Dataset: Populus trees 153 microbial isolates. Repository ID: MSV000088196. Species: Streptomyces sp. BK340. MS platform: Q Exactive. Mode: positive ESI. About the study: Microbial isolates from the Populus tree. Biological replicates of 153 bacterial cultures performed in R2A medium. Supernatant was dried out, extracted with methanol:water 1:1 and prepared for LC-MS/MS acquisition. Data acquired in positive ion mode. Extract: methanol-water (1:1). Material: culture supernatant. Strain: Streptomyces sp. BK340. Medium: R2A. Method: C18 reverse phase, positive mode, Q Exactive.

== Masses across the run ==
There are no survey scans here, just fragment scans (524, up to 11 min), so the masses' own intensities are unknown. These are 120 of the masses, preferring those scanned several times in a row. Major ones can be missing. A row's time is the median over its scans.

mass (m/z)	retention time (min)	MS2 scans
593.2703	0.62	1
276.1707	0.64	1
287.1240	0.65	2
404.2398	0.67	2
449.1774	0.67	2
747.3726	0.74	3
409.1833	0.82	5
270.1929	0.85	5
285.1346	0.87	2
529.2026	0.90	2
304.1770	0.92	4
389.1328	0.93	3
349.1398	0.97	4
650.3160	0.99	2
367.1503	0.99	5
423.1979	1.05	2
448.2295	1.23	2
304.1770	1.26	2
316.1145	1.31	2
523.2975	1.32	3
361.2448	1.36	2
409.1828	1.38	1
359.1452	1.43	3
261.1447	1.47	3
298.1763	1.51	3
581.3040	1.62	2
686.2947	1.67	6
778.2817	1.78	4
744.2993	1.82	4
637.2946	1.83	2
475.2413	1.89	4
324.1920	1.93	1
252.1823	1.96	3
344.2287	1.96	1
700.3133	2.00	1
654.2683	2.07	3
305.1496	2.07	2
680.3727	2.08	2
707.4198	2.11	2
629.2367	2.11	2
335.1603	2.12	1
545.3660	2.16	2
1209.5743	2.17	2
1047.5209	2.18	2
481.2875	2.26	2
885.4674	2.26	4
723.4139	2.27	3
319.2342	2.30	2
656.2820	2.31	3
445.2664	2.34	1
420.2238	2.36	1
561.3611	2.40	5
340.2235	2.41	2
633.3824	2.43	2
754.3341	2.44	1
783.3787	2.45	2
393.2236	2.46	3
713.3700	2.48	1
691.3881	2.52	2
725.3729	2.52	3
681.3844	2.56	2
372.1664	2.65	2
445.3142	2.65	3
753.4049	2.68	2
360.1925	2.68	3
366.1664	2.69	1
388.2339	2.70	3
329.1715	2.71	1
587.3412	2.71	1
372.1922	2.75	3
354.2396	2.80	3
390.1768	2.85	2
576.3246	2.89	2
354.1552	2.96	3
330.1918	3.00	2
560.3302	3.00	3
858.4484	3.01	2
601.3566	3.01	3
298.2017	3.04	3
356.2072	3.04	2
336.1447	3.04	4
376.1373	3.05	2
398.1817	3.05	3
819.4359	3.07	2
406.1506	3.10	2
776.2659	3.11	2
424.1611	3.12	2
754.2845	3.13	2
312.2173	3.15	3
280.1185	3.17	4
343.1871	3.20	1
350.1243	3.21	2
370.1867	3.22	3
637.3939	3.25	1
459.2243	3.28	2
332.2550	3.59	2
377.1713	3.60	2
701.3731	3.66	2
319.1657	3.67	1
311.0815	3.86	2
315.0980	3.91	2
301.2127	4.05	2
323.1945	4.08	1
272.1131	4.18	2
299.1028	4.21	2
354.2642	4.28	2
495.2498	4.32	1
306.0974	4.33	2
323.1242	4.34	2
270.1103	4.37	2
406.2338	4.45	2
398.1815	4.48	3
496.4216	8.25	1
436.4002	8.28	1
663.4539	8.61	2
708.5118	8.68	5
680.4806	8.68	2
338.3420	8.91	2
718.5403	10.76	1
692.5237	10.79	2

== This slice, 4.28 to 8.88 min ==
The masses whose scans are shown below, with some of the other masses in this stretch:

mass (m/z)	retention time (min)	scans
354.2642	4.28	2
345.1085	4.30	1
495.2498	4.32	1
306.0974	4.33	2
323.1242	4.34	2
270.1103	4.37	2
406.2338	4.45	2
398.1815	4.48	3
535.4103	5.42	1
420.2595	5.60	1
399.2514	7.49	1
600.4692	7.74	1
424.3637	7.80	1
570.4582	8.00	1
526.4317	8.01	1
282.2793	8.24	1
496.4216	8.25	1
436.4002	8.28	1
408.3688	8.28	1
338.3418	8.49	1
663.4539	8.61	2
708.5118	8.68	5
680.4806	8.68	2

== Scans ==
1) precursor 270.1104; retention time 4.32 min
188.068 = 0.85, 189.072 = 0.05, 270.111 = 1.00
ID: Likely formula C14H17NO3 ([M+Na]+, ion C14H17NNaO3+).
Fragment ions:
  m/z 270.111 C14H17NNaO3+ precursor
  m/z 188.068 C9H11NNaO2+ (C5H6O lost)
Possible structures for C14H17NO3 [M+Na]+ (probability):
  33% 2-(3-methylbut-2-enoylamino)-3-phenylpropanoic acid, CC(C)=CC(=O)NC(Cc1ccccc1)C(=O)O
  6% 2-(pent-2-enoylamino)-3-phenylpropanoic acid, CCC=CC(=O)NC(Cc1ccccc1)C(=O)O (in silico)
  61% other

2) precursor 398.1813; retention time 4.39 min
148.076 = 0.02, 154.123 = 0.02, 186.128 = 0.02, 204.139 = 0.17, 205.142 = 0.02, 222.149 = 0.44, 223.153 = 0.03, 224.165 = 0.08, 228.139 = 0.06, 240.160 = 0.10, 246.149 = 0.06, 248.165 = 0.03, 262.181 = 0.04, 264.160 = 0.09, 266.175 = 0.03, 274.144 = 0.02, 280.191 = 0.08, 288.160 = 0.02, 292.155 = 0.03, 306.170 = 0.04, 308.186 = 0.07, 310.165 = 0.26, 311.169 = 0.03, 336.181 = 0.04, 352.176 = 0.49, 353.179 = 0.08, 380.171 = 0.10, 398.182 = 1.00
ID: Composition C19H28NO8+; not identified further.
Fragment ions:
  m/z 398.182 C19H28NO8+ precursor
  m/z 380.171 C19H26NO7+ (H2O lost)
  m/z 352.176 C18H26NO6+ (CH2O2 lost)
  m/z 336.181 C18H26NO5+ (CH2O3 lost)
  m/z 310.165 C16H24NO5+ (C3H4O3 lost)
  m/z 308.186 C17H26NO4+ (C2H2O4 lost)
  m/z 306.170 C17H24NO4+ (C2H4O4 lost)
  m/z 292.155 C16H22NO4+
  m/z 280.191 C16H26NO3+
  m/z 266.175 C15H24NO3+
  m/z 264.160 C15H22NO3+
  m/z 262.181 C16H24NO2+
  m/z 248.165 C15H22NO2+
  m/z 246.149 C15H20NO2+
  m/z 240.160 C13H22NO3+
  m/z 228.139 C15H18NO+
  m/z 224.165 C13H22NO2+
  m/z 222.149 C13H20NO2+
  m/z 204.139 C13H18NO+
  m/z 186.128 C13H16N+

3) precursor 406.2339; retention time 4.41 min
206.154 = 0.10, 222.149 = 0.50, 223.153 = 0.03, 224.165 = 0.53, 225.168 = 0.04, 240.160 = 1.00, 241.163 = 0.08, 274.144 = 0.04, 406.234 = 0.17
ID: Best ion formula, uncertain: C21H32N3O5+.
Fragment ions:
  m/z 406.234 C21H32N3O5+ precursor
  m/z 240.160 C13H22NO3+
  m/z 224.165 C13H22NO2+
  m/z 222.149 C13H20NO2+
  m/z 206.154 C13H20NO+

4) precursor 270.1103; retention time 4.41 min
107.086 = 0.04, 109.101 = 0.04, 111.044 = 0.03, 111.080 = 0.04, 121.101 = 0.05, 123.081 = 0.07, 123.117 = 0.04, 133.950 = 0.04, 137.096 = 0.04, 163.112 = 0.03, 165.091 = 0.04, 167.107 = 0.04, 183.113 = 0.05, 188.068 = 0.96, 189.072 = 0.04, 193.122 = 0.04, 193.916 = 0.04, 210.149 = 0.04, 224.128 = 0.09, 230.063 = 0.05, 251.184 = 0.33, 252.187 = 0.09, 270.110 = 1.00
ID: Likely formula C14H17NO3 ([M+Na]+, ion C14H17NNaO3+). Likely class: Carboxylic acids and derivatives. A better scan would help confirm this.
Fragment ions:
  m/z 270.110 C14H17NNaO3+ precursor
  m/z 193.122 C12H17O2+ (C2NNaO lost)
  m/z 188.068 C9H11NNaO2+ (C5H6O lost)
  m/z 165.091 C10H13O2+
  m/z 123.081 C8H11O+
  m/z 121.101 C9H13+
  m/z 111.080 C7H11O+
  m/z 109.101 C8H13+
  m/z 107.086 C8H11+
Possible structures for C14H17NO3 [M+Na]+ (probability):
  29% 2-(3-methylbut-2-enoylamino)-3-phenylpropanoic acid, CC(C)=CC(=O)NC(Cc1ccccc1)C(=O)O
  5% 2-(pent-2-enoylamino)-3-phenylpropanoic acid, CCC=CC(=O)NC(Cc1ccccc1)C(=O)O (in silico)
  66% other

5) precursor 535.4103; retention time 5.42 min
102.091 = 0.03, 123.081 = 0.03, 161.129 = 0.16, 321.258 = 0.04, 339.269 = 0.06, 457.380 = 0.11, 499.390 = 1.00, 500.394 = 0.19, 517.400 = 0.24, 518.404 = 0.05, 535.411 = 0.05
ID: Likely formula C31H54N2O5 ([M+H]+, ion C31H55N2O5+). Likely class: Steroids and steroid derivatives.
Fragment ions:
  m/z 535.411 C31H55N2O5+ precursor
  m/z 517.400 C31H53N2O4+ (H2O lost)
  m/z 499.390 C31H51N2O3+ (2 H2O lost)
  m/z 457.380 C29H49N2O2+ (C2H6O3 lost)
  m/z 161.129 C7H17N2O2+
Possible structures for C31H54N2O5 [M+H]+ (probability):
  6% CC(=O)N(O)CCCCCNC(=O)CCC(C)C1CCC2C3C(O)CC4CC(O)CCC4(C)C3CCC12C (in silico)
  5% CC(=O)N(O)CCCCCNC(=O)CCC(C)C1CCC2C3CCC4CC(O)CCC4(C)C3CC(O)C12C (in silico)
  89% other

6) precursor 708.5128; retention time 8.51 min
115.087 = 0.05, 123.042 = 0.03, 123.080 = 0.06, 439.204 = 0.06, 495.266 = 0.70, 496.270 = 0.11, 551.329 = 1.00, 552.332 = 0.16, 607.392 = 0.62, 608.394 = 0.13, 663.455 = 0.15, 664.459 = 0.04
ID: Losses from the precursor: C2H7N to 663.455. Small ions: 123.080 C8H11O+. No confident formula. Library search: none.

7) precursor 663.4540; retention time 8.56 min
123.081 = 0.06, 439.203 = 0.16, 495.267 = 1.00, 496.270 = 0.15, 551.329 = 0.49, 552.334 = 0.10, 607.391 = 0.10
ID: [M+H]+ of C42H63O4P, probably Tris(2,4-di-tert-butylphenyl)phosphate, CC(C)(C)c1ccc(OP(=O)(Oc2ccc(C(C)(C)C)cc2C(C)(C)C)Oc2ccc(C(C)(C)C)cc2C(C)(C)C)c(C(C)(C)C)c1. Likely class: Organic phosphoric acids and derivatives.
Fragment ions:
  m/z 607.391 C38H56O4P+ (C4H8 lost)
  m/z 551.329 C34H48O4P+
  m/z 495.267 C30H40O4P+
  m/z 439.203 C26H32O4P+
  m/z 123.081 C8H11O+
Possible structures for C42H63O4P [M+H]+ (probability):
  82% Tris(2,4-di-tert-butylphenyl)phosphate, CC(C)(C)c1ccc(OP(=O)(Oc2ccc(C(C)(C)C)cc2C(C)(C)C)Oc2ccc(C(C)(C)C)cc2C(C)(C)C)c(C(C)(C)C)c1
  18% other

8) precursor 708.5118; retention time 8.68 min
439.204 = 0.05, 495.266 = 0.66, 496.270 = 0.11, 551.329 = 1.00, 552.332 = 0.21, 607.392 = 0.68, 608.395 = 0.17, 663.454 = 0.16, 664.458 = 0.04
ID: Losses from the precursor: C2H7N to 663.454. Formula candidates: C44H71NO4P+, score 0.12. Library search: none.

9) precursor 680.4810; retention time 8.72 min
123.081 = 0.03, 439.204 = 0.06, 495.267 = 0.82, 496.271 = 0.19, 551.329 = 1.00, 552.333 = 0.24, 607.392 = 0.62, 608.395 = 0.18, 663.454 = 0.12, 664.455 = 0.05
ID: Elutes with scan 7, and the two masses fit one molecule, C42H63O4P, as [M+H]+ there and [M+NH4]+ here. [M+NH4]+ of C42H63O4P, probably Tris(2,4-di-tert-butylphenyl)phosphate, CC(C)(C)c1ccc(OP(=O)(Oc2ccc(C(C)(C)C)cc2C(C)(C)C)Oc2ccc(C(C)(C)C)cc2C(C)(C)C)c(C(C)(C)C)c1. Likely class: Organic phosphoric acids and derivatives.
Fragment ions:
  m/z 663.454 C42H64O4P+ (NH3 lost)
  m/z 607.392 C38H56O4P+ (C4H11N lost)
  m/z 551.329 C34H48O4P+
  m/z 495.267 C30H40O4P+
  m/z 439.204 C26H32O4P+
Possible structures for C42H63O4P [M+NH4]+ (probability):
  80% Tris(2,4-di-tert-butylphenyl)phosphate, CC(C)(C)c1ccc(OP(=O)(Oc2ccc(C(C)(C)C)cc2C(C)(C)C)Oc2ccc(C(C)(C)C)cc2C(C)(C)C)c(C(C)(C)C)c1
  20% other

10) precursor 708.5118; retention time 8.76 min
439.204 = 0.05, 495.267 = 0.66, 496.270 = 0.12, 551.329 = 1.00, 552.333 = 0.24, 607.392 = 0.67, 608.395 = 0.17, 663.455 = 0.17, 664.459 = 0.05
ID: Losses from the precursor: C2H7N to 663.455. Formula candidates: C44H71NO4P+, score 0.19. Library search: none.

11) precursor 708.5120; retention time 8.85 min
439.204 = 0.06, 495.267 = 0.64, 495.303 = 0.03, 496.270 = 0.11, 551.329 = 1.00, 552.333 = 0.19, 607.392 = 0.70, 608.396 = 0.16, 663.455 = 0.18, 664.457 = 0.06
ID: Losses from the precursor: C2H7N to 663.455. Formula candidates: C44H71NO4P+, score 0.12. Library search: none.

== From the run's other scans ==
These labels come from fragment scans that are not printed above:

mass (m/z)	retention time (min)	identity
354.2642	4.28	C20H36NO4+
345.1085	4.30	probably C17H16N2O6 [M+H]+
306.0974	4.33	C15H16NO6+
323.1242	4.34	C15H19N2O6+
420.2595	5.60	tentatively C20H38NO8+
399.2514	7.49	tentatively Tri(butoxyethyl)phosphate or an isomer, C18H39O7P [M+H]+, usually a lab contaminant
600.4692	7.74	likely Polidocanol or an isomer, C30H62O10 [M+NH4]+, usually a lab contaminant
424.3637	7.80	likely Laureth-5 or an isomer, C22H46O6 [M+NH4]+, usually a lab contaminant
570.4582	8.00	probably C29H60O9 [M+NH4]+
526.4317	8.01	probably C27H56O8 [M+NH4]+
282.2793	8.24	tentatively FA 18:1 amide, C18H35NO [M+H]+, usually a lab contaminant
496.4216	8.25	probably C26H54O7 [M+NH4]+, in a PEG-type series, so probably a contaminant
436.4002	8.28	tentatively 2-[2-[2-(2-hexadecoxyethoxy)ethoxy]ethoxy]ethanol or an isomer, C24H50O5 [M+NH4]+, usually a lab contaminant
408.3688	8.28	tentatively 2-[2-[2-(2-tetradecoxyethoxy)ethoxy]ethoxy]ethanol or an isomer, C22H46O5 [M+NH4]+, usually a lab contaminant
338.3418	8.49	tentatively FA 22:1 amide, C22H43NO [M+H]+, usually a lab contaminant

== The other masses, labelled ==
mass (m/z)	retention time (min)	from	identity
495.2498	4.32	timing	probably [2M+H]+ of the molecule that gives 270.1103 (C14H17NO3)
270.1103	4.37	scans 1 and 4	probably C14H17NO3 [M+Na]+
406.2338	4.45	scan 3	tentatively C21H32N3O5+
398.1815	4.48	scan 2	C19H28NO8+
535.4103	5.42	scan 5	probably C31H54N2O5 [M+H]+
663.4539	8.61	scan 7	likely Tris(2,4-di-tert-butylphenyl)phosphate, C42H63O4P [M+H]+, usually a lab contaminant
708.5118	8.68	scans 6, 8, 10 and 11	unlabelled
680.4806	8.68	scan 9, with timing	probably [M+NH4]+ of the molecule that gives 663.4539 (likely Tris(2,4-di-tert-butylphenyl)phosphate), usually a lab contaminant

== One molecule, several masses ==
- At 4.37 min, 2 masses probably come from one molecule, C14H17NO3: 270.1103 [M+Na]+ and 495.2498 [2M+H]+.
- At 8.61 min, 2 masses probably come from one molecule, likely Tris(2,4-di-tert-butylphenyl)phosphate (C42H63O4P), usually a lab contaminant: 663.4539 [M+H]+ and 680.4806 [M+NH4]+.